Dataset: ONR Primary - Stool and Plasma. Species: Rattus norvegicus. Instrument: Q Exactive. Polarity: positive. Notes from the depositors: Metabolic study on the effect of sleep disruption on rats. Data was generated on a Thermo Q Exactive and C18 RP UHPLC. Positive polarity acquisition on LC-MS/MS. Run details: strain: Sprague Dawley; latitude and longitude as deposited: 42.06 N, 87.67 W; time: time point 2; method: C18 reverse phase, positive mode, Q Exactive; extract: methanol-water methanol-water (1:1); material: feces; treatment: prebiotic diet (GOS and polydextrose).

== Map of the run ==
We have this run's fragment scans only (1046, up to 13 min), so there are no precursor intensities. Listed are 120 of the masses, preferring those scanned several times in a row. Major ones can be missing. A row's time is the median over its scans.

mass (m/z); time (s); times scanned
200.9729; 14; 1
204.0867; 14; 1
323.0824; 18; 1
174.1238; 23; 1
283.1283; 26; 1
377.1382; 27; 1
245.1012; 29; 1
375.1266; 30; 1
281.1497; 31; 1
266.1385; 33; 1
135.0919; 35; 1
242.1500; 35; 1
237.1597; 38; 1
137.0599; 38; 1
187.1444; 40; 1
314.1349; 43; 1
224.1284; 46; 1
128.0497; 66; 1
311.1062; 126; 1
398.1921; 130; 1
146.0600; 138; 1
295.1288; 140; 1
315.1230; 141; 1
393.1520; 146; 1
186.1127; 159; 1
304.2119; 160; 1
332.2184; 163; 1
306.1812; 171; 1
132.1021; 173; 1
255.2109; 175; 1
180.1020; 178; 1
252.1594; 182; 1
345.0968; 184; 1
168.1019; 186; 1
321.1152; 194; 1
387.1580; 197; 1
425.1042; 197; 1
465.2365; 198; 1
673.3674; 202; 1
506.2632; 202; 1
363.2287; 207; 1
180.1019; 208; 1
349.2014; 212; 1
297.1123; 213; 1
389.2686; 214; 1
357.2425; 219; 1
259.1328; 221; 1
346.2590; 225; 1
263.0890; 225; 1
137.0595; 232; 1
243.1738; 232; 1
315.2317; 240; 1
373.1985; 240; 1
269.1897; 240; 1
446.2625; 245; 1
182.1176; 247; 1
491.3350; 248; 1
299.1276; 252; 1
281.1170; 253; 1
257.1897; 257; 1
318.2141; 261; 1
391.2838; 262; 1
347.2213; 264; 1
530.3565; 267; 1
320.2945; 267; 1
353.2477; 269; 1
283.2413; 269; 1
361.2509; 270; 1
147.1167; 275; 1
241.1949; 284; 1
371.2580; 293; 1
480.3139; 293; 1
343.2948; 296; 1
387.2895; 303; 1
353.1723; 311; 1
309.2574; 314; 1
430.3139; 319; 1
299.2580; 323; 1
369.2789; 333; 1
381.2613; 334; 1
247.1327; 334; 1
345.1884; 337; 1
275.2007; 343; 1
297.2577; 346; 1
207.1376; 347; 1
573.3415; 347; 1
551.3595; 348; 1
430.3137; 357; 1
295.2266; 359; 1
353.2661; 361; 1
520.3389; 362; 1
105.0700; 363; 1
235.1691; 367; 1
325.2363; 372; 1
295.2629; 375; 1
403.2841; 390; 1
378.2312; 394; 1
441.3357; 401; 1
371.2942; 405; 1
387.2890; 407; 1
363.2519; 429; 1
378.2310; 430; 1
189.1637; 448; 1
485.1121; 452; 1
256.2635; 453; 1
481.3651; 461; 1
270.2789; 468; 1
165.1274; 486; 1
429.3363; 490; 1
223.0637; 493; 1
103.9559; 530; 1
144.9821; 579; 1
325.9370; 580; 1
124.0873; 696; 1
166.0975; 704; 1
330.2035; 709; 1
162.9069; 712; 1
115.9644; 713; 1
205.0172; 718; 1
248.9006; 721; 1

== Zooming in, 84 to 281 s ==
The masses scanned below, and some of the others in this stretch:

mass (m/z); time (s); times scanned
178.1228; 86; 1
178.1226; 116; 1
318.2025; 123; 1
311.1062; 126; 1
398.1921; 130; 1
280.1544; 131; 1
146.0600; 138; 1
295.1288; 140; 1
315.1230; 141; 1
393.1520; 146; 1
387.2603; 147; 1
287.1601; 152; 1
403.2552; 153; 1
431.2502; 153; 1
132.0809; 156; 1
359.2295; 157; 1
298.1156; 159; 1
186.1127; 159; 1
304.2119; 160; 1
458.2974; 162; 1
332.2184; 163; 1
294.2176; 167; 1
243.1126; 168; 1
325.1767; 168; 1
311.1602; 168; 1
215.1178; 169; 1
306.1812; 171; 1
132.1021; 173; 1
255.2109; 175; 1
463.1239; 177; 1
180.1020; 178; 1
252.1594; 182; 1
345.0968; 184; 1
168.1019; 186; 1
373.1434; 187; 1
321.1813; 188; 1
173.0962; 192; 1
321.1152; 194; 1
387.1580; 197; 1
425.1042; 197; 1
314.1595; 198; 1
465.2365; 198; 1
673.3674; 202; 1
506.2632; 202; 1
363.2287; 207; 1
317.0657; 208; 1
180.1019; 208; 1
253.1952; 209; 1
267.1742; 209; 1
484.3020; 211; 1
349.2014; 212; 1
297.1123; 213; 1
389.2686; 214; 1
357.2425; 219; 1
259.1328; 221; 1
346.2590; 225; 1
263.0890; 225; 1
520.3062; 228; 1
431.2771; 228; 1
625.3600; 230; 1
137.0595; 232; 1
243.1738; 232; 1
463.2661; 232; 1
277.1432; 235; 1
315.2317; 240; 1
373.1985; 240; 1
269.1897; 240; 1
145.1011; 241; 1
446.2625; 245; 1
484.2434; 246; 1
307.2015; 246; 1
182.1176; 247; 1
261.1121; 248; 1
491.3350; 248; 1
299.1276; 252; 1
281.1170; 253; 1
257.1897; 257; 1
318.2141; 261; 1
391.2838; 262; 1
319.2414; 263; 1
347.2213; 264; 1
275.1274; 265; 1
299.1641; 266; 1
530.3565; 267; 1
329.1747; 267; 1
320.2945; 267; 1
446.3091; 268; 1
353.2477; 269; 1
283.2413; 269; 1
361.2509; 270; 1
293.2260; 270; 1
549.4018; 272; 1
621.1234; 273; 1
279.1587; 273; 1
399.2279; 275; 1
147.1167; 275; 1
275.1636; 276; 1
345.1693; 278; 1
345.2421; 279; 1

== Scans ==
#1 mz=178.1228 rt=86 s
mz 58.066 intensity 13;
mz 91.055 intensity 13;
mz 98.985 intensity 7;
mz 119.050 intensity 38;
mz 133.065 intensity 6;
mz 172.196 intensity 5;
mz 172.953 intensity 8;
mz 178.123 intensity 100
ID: Ion formula C11H16NO+; adduct and structure open. Confidence 1.00.
Peak formulas, by exact mass:
  58.066 = C3H8N+
  91.055 = C7H7+
  119.050 = C8H7O+
  133.065 = C9H9O+
  178.123 = precursor
Possible structures for C11H16NO [M]+ (probability):
  (3-formylphenyl)methyl-trimethylazanium, C[N+](C)(C)Cc1cccc(C=O)c1: 34%
  (2-formylphenyl)methyl-trimethylazanium, C[N+](C)(C)Cc1ccccc1C=O: 27%
  trimethyl(phenacyl)azanium, C[N+](C)(C)CC(=O)c1ccccc1: 16%
  (4-formylphenyl)methyl-trimethylazanium, C[N+](C)(C)Cc1ccc(C=O)cc1: 4%
  none of these: 19%

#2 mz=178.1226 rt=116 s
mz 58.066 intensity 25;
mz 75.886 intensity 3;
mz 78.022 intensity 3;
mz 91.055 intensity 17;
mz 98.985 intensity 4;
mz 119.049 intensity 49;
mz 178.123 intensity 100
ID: Ion formula C11H16NO+; adduct and structure open. Confidence 1.00. Class: Benzene and substituted derivatives.
Peak formulas, by exact mass:
  58.066 = C3H8N+
  91.055 = C7H7+
  119.049 = C8H7O+
  178.123 = precursor
Possible structures for C11H16NO [M]+ (probability):
  (3-formylphenyl)methyl-trimethylazanium, C[N+](C)(C)Cc1cccc(C=O)c1: 34%
  (2-formylphenyl)methyl-trimethylazanium, C[N+](C)(C)Cc1ccccc1C=O: 27%
  trimethyl(phenacyl)azanium, C[N+](C)(C)CC(=O)c1ccccc1: 16%
  (4-formylphenyl)methyl-trimethylazanium, C[N+](C)(C)Cc1ccc(C=O)cc1: 4%
  none of these: 19%

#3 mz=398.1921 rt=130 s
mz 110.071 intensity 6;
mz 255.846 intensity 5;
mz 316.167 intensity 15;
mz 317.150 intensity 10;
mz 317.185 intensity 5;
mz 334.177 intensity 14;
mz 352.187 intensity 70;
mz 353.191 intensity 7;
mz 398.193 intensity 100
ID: Ion formula probably C18H28N3O7+. Confidence 0.64.
Peak formulas, by exact mass:
  110.071 = C5H8N3+
  316.167 = C17H22N3O3+
  317.150 = C17H21N2O4+
  334.177 = C17H24N3O4+
  352.187 = C17H26N3O5+
  398.193 = precursor

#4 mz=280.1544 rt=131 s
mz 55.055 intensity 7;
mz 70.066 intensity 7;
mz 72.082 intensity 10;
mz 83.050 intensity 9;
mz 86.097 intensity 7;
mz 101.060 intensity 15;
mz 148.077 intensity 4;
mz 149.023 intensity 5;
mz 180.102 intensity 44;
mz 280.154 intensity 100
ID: Ion formula C15H22NO4+; adduct and structure open. Confidence 0.99.
Peak formulas, by exact mass:
  55.055 = C4H7+
  70.066 = C4H8N+
  72.082 = C4H10N+
  83.050 = C5H7O+
  86.097 = C5H12N+
  101.060 = C5H9O2+
  148.077 = C9H10NO+
  149.023 = C8H5O3+
  180.102 = C10H14NO2+
  280.154 = precursor

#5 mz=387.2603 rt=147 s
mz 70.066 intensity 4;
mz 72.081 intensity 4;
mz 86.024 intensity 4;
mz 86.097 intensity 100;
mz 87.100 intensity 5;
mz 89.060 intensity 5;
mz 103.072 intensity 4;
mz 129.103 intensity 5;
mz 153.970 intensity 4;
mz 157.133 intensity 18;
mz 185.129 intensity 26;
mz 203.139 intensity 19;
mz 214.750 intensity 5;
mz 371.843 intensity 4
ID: Ion C18H35N4O5+, likely [M+H]+ of C18H34N4O5; structure open. Confidence 0.92.
Peak formulas, by exact mass:
  70.066 = C4H8N+
  72.081 = C4H10N+
  86.024 = C3H4NO2+
  86.097 = C5H12N+
  129.103 = C6H13N2O+
  185.129 = C9H17N2O2+
  203.139 = C9H19N2O3+
Possible structures for C18H34N4O5 [M+H]+ (probability):
  CCC(C)C(N)C(=O)NC(C)C(=O)NC(C)C(=O)NC(C(=O)O)C(C)CC: 5%
  CC(C)CC(N)C(=O)NC(C)C(=O)NC(C)C(=O)NC(CC(C)C)C(=O)O (in silico): 4%
  CC(C)CC(NC(=O)C(C)NC(=O)C(CC(C)C)NC(=O)C(C)N)C(=O)O: 4%
  none of these: 87%

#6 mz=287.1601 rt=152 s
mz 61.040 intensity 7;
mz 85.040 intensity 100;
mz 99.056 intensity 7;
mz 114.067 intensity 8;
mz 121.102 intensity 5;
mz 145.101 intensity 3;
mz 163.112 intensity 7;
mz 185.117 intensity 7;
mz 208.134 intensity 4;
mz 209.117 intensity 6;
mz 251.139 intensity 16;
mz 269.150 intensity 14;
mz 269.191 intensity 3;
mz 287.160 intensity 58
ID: Ion C13H23N2O5+, likely [M+H]+ of C13H22N2O5; structure open. Confidence 0.82.
Peak formulas, by exact mass:
  85.040 = C3H5N2O+
  99.056 = C4H7N2O+
  121.102 = C9H13+
  163.112 = C11H15O+
  185.117 = C10H17O3+
  208.134 = C12H18NO2+
  209.117 = C12H17O3+
  251.139 = C13H19N2O3+
  269.150 = C13H21N2O4+
  287.160 = precursor
Possible structures for C13H22N2O5 [M+H]+ (probability):
  O=C(O)CCCCCCCC(C(=O)O)C1CNC(=O)N1 (in silico): 13%
  none of these: 87%

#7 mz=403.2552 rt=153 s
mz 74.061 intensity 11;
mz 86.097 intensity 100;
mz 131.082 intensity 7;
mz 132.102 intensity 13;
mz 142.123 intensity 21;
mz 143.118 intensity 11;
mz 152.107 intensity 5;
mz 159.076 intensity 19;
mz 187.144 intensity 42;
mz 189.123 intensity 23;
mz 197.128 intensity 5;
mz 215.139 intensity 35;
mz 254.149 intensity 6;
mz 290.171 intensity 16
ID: Ion C18H35N4O6+, likely [M+H]+ of C18H34N4O6; structure open. Confidence 0.99. Class: Polypeptides.
Peak formulas, by exact mass:
  74.061 = C3H8NO+
  86.097 = C5H12N+
  131.082 = C5H11N2O2+
  132.102 = C6H14NO2+
  142.123 = C8H16NO+
  143.118 = C7H15N2O+
  152.107 = C9H14NO+
  159.076 = C6H11N2O3+
  187.144 = C9H19N2O2+
  189.123 = C8H17N2O3+
  197.128 = C10H17N2O2+
  215.139 = C10H19N2O3+
  290.171 = C12H24N3O5+

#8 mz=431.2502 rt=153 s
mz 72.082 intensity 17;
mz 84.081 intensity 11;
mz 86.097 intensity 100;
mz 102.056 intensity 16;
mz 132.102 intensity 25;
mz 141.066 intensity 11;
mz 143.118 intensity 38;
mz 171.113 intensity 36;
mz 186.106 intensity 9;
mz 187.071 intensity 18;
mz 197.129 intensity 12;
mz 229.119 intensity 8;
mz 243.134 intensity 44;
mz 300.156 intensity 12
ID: Ion C19H35N4O7+, likely [M+H]+ of C19H34N4O7; structure open. Confidence 0.97. Class: Polypeptides.
Peak formulas, by exact mass:
  72.082 = C4H10N+
  84.081 = C5H10N+
  86.097 = C5H12N+
  102.056 = C4H8NO2+
  132.102 = C6H14NO2+
  141.066 = C6H9N2O2+
  143.118 = C7H15N2O+
  171.113 = C8H15N2O2+
  187.071 = C7H11N2O4+
  197.129 = C10H17N2O2+
  229.119 = C10H17N2O4+
  243.134 = C11H19N2O4+
  300.156 = C13H22N3O5+

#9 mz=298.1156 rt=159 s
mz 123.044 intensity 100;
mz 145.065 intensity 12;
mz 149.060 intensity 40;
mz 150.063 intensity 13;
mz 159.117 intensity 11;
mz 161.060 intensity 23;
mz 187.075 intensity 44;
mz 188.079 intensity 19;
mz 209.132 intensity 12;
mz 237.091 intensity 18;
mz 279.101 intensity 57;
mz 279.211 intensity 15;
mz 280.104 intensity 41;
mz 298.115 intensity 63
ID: Ion formula probably C18H17O4+. What was isolated is the M+1 isotope of that ion. Confidence 0.82.

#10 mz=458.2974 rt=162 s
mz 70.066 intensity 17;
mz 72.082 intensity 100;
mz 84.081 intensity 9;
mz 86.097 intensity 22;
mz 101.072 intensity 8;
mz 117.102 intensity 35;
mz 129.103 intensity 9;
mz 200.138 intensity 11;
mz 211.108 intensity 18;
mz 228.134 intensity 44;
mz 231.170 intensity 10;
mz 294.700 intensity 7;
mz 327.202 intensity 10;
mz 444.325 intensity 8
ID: Ion C21H40N5O6+, likely [M+H]+ of C21H39N5O6; structure open. Confidence 0.97.
Peak formulas, by exact mass:
  70.066 = C4H8N+
  72.082 = C4H10N+
  84.081 = C5H10N+
  86.097 = C5H12N+
  101.072 = C4H9N2O+
  117.102 = C5H13N2O+
  129.103 = C6H13N2O+
  211.108 = C10H15N2O3+
  228.134 = C10H18N3O3+
  231.170 = C11H23N2O3+
Possible structures for C21H39N5O6 [M+H]+ (probability):
  CC(C)CC(NC(=O)C(NC(=O)C(CCC(N)=O)NC(=O)C(N)C(C)C)C(C)C)C(=O)O (in silico): 7%
  CCC(C)C(NC(=O)C(NC(=O)C(CCC(N)=O)NC(=O)C(N)C(C)C)C(C)C)C(=O)O (in silico): 3%
  none of these: 90%

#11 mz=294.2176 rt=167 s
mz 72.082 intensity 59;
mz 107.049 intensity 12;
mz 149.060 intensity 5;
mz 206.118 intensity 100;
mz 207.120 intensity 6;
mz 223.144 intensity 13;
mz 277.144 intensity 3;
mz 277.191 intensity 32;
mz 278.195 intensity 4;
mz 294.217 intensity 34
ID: Ion C16H28N3O2+, likely [M+H]+ of C16H27N3O2; structure open. Confidence 0.99. Class: Phenols.
Peak formulas, by exact mass:
  72.082 = C4H10N+
  107.049 = C7H7O+
  149.060 = C9H9O2+
  206.118 = C12H16NO2+
  223.144 = C12H19N2O2+
  277.191 = C16H25N2O2+
  294.217 = precursor
Possible structures for C16H27N3O2 [M+H]+ (probability):
  NCCCCNCCCNC(=O)CCc1ccc(O)cc1 (in silico): 19%
  NCCCNCCCCNC(=O)CCc1ccc(O)cc1 (in silico): 5%
  none of these: 76%

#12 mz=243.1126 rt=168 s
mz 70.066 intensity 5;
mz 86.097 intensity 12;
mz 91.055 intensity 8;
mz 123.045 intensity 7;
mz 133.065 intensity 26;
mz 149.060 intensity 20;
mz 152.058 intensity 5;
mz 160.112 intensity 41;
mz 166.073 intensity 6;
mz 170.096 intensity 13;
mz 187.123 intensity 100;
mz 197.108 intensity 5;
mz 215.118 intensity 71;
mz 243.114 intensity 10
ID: Ion formula C14H15N2O2+; adduct and structure open. Confidence 0.99.
Peak formulas, by exact mass:
  70.066 = C4H8N+
  91.055 = C7H7+
  123.045 = C7H7O2+
  133.065 = C9H9O+
  149.060 = C9H9O2+
  160.112 = C11H14N+
  170.096 = C12H12N+
  187.123 = C12H15N2+
  197.108 = C13H13N2+
  215.118 = C13H15N2O+
  243.114 = precursor

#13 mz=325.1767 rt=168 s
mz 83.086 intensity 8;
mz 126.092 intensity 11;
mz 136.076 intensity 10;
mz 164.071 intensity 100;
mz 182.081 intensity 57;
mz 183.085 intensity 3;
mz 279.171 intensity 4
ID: Ion formula probably C16H25N2O5+. This spectrum alone may not be enough to confirm it. Confidence 0.60.
Peak formulas, by exact mass:
  83.086 = C6H11+
  126.092 = C7H12NO+
  136.076 = C8H10NO+
  164.071 = C9H10NO2+
  182.081 = C9H12NO3+

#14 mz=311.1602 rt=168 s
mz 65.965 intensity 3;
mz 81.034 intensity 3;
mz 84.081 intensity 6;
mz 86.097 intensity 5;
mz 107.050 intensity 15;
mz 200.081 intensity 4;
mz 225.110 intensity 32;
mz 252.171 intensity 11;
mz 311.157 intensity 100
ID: By mass alone: 107.050 C7H7O+, 84.081 C5H10N+, 81.034 C5H5O+.

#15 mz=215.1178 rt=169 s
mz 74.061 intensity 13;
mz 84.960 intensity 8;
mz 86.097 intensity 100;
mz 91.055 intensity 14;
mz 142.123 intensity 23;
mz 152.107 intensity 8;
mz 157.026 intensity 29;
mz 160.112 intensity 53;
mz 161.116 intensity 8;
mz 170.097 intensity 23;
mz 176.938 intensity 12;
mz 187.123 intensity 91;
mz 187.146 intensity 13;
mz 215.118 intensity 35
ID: Ion formula probably C13H15N2O+. Confidence 0.76.
Peak formulas, by exact mass:
  74.061 = C3H8NO+
  91.055 = C7H7+
  160.112 = C11H14N+
  170.097 = C12H12N+
  187.123 = C12H15N2+
  215.118 = precursor

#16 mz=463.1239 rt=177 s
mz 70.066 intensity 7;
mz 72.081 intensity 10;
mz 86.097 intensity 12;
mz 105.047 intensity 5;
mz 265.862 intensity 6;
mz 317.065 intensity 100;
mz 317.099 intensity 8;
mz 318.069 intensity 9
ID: Tentative formulas, best first: C26H24ClN2O2S+, score 0.67. The first would be C26H23ClN2O2S as [M+H]+. If C26H24ClN2O2S+: fragments: 317.099 C21H17OS+, 105.047 C5H10Cl+, 86.097 C5H12N+, 72.081 C4H10N+, 70.066 C4H8N+.

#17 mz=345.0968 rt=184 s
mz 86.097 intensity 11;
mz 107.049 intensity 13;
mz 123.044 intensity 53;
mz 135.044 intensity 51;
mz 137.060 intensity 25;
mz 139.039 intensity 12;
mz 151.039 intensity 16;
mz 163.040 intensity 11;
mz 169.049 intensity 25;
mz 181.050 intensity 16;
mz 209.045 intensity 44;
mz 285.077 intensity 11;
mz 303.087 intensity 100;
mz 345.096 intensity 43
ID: Neutral losses: C2H2O to 303.087, C2H4O2 to 285.077. By mass alone: 139.039 C7H7O3+, 123.044 C7H7O2+, 107.049 C7H7O+, 86.097 C5H12N+.

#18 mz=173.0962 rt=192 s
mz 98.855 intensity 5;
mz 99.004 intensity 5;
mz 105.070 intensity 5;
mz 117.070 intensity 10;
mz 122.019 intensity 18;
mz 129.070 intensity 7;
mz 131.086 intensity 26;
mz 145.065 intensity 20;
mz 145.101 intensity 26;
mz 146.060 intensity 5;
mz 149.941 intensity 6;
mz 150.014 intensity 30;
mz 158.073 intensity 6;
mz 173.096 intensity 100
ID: Ion formula C12H13O+; adduct and structure open. Confidence 0.99.
Peak formulas, by exact mass:
  105.070 = C8H9+
  117.070 = C9H9+
  129.070 = C10H9+
  131.086 = C10H11+
  145.065 = C10H9O+
  145.101 = C11H13+
  158.073 = C11H10O+•
  173.096 = precursor

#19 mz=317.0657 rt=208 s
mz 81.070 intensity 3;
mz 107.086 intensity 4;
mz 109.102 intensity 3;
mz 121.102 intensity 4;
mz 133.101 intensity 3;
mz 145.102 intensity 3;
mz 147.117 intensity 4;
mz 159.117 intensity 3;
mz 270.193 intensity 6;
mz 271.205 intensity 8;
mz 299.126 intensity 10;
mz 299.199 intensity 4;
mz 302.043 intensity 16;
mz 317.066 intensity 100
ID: Ion formula probably C16H13O7+.

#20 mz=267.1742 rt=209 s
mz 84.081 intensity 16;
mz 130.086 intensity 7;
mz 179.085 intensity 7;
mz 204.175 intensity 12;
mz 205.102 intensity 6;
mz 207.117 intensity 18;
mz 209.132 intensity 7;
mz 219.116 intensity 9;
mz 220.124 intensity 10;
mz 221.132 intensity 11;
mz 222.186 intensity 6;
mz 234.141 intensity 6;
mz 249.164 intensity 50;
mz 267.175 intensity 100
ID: Neutral losses: H2O to 249.164, C2H6O to 221.132.

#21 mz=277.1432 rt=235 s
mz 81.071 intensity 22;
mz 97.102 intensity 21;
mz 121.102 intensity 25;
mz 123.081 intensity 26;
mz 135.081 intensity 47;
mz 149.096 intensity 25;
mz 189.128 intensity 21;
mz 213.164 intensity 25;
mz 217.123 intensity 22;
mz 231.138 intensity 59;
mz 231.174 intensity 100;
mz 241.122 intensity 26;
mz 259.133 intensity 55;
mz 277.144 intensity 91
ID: Ion formula C16H21O4+; adduct and structure open. Confidence 0.99.
Peak formulas, by exact mass:
  81.071 = C6H9+
  97.102 = C7H13+
  121.102 = C9H13+
  123.081 = C8H11O+
  135.081 = C9H11O+
  149.096 = C10H13O+
  189.128 = C13H17O+
  217.123 = C14H17O2+
  231.138 = C15H19O2+
  241.122 = C16H17O2+
  259.133 = C16H19O3+
  277.144 = precursor
Possible structures (probability):
  CC(=CCC1=C(C)C(=O)C(C)=C(C)C1=O)CCC(=O)O as [M+H]+: 10%
  Cc1c(C)c(O)c(C=CC2(C)CCC(=O)O2)c(C)c1O as [M+H]+: 5%
  Tocopheronic acid, CC1=C(C)C(=O)C(CCC(C)(O)CCC(=O)O)=C(C)C1=O as [M+H-H2O]+: 4%
  none of these: 81%

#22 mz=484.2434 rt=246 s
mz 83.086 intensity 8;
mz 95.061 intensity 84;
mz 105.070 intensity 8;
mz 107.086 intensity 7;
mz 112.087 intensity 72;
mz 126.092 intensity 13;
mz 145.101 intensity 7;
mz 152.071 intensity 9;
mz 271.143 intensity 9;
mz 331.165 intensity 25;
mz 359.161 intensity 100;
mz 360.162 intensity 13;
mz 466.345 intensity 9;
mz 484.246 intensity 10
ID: Ion formula C26H34N3O6+; adduct and structure open. Confidence 0.93. Class: Tetrapyrroles and derivatives. A better scan would help confirm this.
Peak formulas, by exact mass:
  83.086 = C6H11+
  95.061 = C5H7N2+
  105.070 = C8H9+
  107.086 = C8H11+
  112.087 = C5H10N3+
  126.092 = C7H12NO+
  145.101 = C11H13+
  152.071 = C8H10NO2+
  331.165 = C18H23N2O4+
  359.161 = C19H23N2O5+
  484.246 = precursor

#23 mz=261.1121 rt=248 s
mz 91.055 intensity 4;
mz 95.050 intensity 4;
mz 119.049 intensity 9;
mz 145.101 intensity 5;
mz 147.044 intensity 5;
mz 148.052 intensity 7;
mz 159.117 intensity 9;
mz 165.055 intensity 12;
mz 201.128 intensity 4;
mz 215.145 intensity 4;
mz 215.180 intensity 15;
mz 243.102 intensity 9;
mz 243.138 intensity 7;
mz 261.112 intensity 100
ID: Ion formula C15H17O4+; adduct and structure open. Confidence 0.96.
Peak formulas, by exact mass:
  91.055 = C7H7+
  95.050 = C6H7O+
  119.049 = C8H7O+
  145.101 = C11H13+
  147.044 = C9H7O2+
  148.052 = C9H8O2+•
  159.117 = C12H15+
  165.055 = C9H9O3+
  243.102 = C15H15O3+
  261.112 = precursor

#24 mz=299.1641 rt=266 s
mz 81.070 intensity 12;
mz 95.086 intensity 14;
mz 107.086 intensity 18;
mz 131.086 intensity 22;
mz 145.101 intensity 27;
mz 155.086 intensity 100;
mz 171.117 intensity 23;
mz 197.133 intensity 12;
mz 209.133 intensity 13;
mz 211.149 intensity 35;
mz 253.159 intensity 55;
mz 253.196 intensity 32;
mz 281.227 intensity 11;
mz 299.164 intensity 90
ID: Ion formula C19H23O3+; adduct and structure open. Confidence 1.00.
Peak formulas, by exact mass:
  81.070 = C6H9+
  95.086 = C7H11+
  107.086 = C8H11+
  131.086 = C10H11+
  145.101 = C11H13+
  155.086 = C12H11+
  171.117 = C13H15+
  197.133 = C15H17+
  209.133 = C16H17+
  211.149 = C16H19+
  253.159 = C18H21O+
  299.164 = precursor

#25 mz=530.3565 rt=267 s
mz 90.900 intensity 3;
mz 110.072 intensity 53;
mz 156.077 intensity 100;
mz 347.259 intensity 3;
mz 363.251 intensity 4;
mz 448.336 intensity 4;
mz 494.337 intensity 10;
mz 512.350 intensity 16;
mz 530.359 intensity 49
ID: His-CDCA, C30H47N3O5, [M+H]+, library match (level 2). SMILES CC(CCC(=O)NC(Cc1c[nH]cn1)C(=O)O)C1CCC2C3C(O)CC4CC(O)CCC4(C)C3CCC12C Alternative with the same formula: His-HDCA (CC(CCC(=O)NC(Cc1c[nH]cn1)C(=O)O)C1CCC2C3CC(O)C4CC(O)CCC4(C)C3CCC12C).
Peak formulas, by exact mass:
  110.072 = C5H8N3+
  156.077 = C6H10N3O2+
  494.337 = C30H44N3O3+
  512.350 = C30H46N3O4+
  530.359 = precursor

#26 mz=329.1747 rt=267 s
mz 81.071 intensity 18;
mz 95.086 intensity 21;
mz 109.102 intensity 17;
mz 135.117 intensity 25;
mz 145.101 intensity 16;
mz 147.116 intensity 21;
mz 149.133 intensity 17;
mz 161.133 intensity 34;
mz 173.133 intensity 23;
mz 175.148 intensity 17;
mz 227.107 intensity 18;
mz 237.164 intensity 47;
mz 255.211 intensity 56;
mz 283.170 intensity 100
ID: Ion formula C20H25O4+; adduct and structure open. Confidence 1.00.
Peak formulas, by exact mass:
  81.071 = C6H9+
  95.086 = C7H11+
  109.102 = C8H13+
  135.117 = C10H15+
  145.101 = C11H13+
  147.116 = C11H15+
  149.133 = C11H17+
  161.133 = C12H17+
  173.133 = C13H17+
  175.148 = C13H19+
  227.107 = C15H15O2+
  237.164 = C18H21+
  283.170 = C19H23O2+

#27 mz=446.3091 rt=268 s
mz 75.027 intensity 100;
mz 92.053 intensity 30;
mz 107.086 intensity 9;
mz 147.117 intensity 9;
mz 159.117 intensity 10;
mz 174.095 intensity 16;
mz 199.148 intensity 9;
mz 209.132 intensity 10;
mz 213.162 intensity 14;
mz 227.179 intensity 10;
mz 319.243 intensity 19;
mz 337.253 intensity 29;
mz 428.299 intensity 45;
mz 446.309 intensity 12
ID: Ion formula probably C27H44NO2S+. Confidence 0.82.
Peak formulas, by exact mass:
  75.027 = C3H7S+
  92.053 = C3H10NS+
  107.086 = C8H11+
  147.117 = C11H15+
  159.117 = C12H15+
  174.095 = C8H16NOS+
  199.148 = C15H19+
  209.132 = C16H17+
  319.243 = C24H31+
  337.253 = C24H33O+
  428.299 = C27H42NOS+
  446.309 = precursor

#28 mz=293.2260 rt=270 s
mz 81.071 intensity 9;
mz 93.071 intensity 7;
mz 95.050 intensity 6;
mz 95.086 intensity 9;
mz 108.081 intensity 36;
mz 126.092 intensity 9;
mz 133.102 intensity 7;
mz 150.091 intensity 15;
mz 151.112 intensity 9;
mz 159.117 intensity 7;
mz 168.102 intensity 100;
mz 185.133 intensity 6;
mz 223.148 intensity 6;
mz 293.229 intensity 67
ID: Ion formula probably C22H29+. This ion alone may not settle the call. Much of the strong signal is not assigned to this ion.

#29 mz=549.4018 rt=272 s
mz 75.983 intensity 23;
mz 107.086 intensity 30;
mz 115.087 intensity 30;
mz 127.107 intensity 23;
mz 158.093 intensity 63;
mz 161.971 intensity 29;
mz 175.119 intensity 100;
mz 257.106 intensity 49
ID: [M+H]+ of C30H52N4O5; a weak lead is Arg-UDCA, CC(CCC(=O)NC(CCCNC(=N)N)C(=O)O)C1CCC2C3C(O)CC4CC(O)CCC4(C)C3CCC12C or something close to it. Confidence 0.55.
Peak formulas, by exact mass:
  107.086 = C8H11+
  115.087 = C5H11N2O+
  158.093 = C6H12N3O2+
  175.119 = C6H15N4O2+
  257.106 = C15H15NO3+•
Possible structures for C30H52N4O5 [M+H]+ (probability):
  Arg-UDCA, CC(CCC(=O)NC(CCCNC(=N)N)C(=O)O)C1CCC2C3C(O)CC4CC(O)CCC4(C)C3CCC12C: 17%
  Arg-DCA, CC(CCC(=O)NC(CCCNC(=N)N)C(=O)O)C1CCC2C3CCC4CC(O)CCC4(C)C3CC(O)C12C: 3%
  none of these: 80%

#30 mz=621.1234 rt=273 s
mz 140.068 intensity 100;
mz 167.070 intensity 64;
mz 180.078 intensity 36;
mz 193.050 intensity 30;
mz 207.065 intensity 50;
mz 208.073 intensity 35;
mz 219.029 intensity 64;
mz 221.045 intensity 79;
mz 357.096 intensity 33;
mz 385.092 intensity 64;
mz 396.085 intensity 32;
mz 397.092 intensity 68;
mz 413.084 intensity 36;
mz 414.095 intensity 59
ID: Ion formula probably C31H25O14+. Confidence 0.53.
Peak formulas, by exact mass:
  167.070 = C9H11O3+
  180.078 = C10H12O3+•
  193.050 = C10H9O4+
  207.065 = C11H11O4+
  208.073 = C11H12O4+•
  219.029 = C11H7O5+
  221.045 = C11H9O5+
  385.092 = C20H17O8+
  396.085 = C21H16O8+•
  397.092 = C21H17O8+
  414.095 = C21H18O9+•

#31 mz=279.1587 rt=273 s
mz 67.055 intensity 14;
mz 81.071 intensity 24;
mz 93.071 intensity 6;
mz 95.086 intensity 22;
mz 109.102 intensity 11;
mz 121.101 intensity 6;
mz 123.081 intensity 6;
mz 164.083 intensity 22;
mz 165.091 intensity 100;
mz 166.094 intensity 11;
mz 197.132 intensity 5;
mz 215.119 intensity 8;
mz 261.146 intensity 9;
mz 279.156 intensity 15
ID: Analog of 5'-Carboxy-alpha-chromanol (Cc1c(C)c2c(c(C)c1O)CCC(C)(CCCC(C)C(=O)O)O2); mass difference -42.0470, -C3H6. Formula C16H22O4, [M+H]+. The formula is firmer than the structure.
Peak formulas, by exact mass:
  67.055 = C5H7+
  81.071 = C6H9+
  93.071 = C7H9+
  95.086 = C7H11+
  109.102 = C8H13+
  121.101 = C9H13+
  123.081 = C8H11O+
  164.083 = C10H12O2+•
  165.091 = C10H13O2+

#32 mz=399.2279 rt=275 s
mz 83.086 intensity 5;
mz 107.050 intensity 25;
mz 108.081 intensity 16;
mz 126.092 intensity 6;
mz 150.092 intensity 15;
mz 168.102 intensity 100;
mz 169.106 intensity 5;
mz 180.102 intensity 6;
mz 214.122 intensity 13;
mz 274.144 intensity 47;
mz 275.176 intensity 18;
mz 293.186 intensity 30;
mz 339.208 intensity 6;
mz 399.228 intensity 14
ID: Ion C23H31N2O4+, likely [M+H]+ of C23H30N2O4; structure open. Confidence 0.83.
Peak formulas, by exact mass:
  83.086 = C6H11+
  107.050 = C7H7O+
  108.081 = C7H10N+
  126.092 = C7H12NO+
  150.092 = C9H12NO+
  168.102 = C9H14NO2+
  180.102 = C10H14NO2+
  214.122 = C14H16NO+
  274.144 = C16H20NO3+
  275.176 = C16H23N2O2+
  293.186 = C16H25N2O3+
  339.208 = C21H27N2O2+
  399.228 = precursor

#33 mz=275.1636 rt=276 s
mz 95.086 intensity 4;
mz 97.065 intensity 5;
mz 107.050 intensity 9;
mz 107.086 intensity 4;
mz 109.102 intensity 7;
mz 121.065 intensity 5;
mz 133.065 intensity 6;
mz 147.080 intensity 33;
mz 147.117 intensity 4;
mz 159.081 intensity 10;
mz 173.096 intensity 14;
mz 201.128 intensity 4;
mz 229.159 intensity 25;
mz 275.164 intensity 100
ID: Level 3: related to the [M+H-H2O]+ ion of 7-hydroxy-1,4a-dimethyl-9-oxo-7-propan-2-yl-2,3,4,4b,5,6,10,10a-octahydrophenanthrene-1-carboxylic acid, CC(C)C1(O)C=C2C(=O)CC3C(C)(C(=O)O)CCCC3(C)C2CC1, with -C3H6 (-42.0470 Da). Ion formula C17H23O3+. Treat the relationship as a lead only.
Peak formulas, by exact mass:
  95.086 = C7H11+
  97.065 = C6H9O+
  107.050 = C7H7O+
  107.086 = C8H11+
  109.102 = C8H13+
  121.065 = C8H9O+
  133.065 = C9H9O+
  147.080 = C10H11O+
  147.117 = C11H15+
  159.081 = C11H11O+
  173.096 = C12H13O+
  201.128 = C14H17O+
  229.159 = C16H21O+
  275.164 = precursor

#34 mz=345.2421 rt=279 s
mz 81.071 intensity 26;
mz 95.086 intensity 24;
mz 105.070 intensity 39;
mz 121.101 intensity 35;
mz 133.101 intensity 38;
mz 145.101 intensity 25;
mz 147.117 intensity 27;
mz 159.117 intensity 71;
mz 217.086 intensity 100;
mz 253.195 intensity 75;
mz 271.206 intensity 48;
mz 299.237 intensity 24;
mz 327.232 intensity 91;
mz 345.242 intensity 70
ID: Ion formula C22H33O3+; adduct and structure open. Confidence 1.00.
Peak formulas, by exact mass:
  81.071 = C6H9+
  95.086 = C7H11+
  105.070 = C8H9+
  121.101 = C9H13+
  133.101 = C10H13+
  145.101 = C11H13+
  147.117 = C11H15+
  159.117 = C12H15+
  217.086 = C13H13O3+
  253.195 = C19H25+
  271.206 = C19H27O+
  327.232 = C22H31O2+
  345.242 = precursor
Possible structures (probability):
  Dinorhyocholic acid, CC(C(=O)O)C1CCC2C3C(O)C(O)C4CC(O)CCC4(C)C3CCC12C as [M+H-2H2O]+: 17%
  CC1C(=O)OC2CC3C4CCC5CC6OC6CC5(C)C4CCC3(C)C21 as [M+H]+: 9%
  CC1C(=O)OC2CC3C4CCC5CC(O)C(O)CC5(C)C4CCC3(C)C21 as [M+H-H2O]+: 7%
  CC(C(=O)O)C1CCC2C3CC(=O)C45CC4CCC5(C)C3CCC12C as [M+H]+: 4%
  CC1C(=O)OC2CC3C4CCC5CC(=O)CCC5(C)C4CCC3(C)C21 as [M+H]+: 4%
  none of these: 59%

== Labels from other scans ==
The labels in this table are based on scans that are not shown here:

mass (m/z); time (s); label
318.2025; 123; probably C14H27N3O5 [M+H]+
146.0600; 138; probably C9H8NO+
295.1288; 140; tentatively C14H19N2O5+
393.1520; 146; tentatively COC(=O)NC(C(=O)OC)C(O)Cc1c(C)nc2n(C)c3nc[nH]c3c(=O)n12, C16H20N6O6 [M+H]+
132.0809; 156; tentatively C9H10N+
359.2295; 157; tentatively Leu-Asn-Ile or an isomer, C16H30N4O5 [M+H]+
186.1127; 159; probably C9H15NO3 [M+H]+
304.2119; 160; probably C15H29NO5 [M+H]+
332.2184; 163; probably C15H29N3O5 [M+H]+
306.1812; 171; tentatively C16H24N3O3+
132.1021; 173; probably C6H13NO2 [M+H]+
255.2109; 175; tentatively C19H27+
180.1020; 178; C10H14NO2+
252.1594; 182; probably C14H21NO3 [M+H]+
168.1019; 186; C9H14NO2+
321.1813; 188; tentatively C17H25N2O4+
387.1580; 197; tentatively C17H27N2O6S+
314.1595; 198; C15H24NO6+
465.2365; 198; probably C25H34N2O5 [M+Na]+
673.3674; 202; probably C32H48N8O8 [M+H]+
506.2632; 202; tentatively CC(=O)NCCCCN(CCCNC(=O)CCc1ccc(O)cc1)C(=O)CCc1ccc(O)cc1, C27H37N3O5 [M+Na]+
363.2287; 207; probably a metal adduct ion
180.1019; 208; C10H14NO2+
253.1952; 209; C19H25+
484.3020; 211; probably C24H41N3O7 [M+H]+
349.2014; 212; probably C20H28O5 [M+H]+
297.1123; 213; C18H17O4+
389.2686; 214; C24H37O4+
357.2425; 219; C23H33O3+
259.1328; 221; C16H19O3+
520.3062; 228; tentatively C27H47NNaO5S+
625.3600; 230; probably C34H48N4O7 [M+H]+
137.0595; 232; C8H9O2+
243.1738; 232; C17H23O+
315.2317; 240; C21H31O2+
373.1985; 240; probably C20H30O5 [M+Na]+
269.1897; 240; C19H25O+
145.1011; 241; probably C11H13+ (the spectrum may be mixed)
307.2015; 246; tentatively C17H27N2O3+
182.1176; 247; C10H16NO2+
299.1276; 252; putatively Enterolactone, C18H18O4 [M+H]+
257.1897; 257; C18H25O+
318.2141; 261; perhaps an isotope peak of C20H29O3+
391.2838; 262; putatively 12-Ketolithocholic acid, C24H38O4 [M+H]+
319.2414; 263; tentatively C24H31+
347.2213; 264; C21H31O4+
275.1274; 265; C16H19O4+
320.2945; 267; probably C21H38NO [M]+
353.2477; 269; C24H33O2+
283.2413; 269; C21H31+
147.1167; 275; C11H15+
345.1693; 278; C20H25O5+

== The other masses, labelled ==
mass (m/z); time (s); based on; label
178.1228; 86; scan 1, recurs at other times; C11H16NO+ (perhaps background, or a peak's tail)
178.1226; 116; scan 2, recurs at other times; C11H16NO+ (perhaps background, or a peak's tail)
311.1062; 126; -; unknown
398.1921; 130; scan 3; tentatively C18H28N3O7+
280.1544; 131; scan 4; C15H22NO4+
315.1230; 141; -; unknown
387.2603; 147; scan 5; probably C18H34N4O5 [M+H]+
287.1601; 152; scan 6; probably C13H22N2O5 [M+H]+
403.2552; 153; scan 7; probably C18H34N4O6 [M+H]+
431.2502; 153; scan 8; probably C19H34N4O7 [M+H]+
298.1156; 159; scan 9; perhaps an isotope peak of C18H17O4+
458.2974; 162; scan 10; probably C21H39N5O6 [M+H]+
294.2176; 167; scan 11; probably C16H27N3O2 [M+H]+
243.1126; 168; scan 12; C14H15N2O2+
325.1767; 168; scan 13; tentatively C16H25N2O5+
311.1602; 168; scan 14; unknown
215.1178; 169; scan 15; tentatively C13H15N2O+
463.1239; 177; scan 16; unknown
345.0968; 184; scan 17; unknown
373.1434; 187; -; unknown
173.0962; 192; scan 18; C12H13O+
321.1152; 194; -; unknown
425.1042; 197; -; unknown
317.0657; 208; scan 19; tentatively C16H13O7+
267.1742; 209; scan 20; unknown
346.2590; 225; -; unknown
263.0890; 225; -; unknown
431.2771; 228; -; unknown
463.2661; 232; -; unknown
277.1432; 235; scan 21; C16H21O4+
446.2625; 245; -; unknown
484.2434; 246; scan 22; probably C26H34N3O6+
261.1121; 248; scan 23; C15H17O4+
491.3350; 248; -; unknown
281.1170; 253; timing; probably [M+H-H2O]+ of the molecule that gives 299.1276 (putatively Enterolactone)
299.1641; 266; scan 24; C19H23O3+
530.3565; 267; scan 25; putatively His-CDCA or an isomer, C30H47N3O5 [M+H]+
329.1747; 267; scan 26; C20H25O4+
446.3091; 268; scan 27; tentatively C27H44NO2S+
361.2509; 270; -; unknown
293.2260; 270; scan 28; tentatively C22H29+ (the spectrum may be mixed)
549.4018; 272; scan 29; tentatively Arg-UDCA or an isomer, C30H52N4O5 [M+H]+
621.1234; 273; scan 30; tentatively C31H25O14+
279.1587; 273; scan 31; probably C16H22O4 [M+H]+
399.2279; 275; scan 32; probably C23H30N2O4 [M+H]+
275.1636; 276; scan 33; C17H23O3+
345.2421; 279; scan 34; C22H33O3+

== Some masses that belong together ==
- At 252 s, 2 masses probably come from one molecule, putatively Enterolactone (C18H18O4): 299.1276 [M+H]+ and 281.1170 [M+H-H2O]+.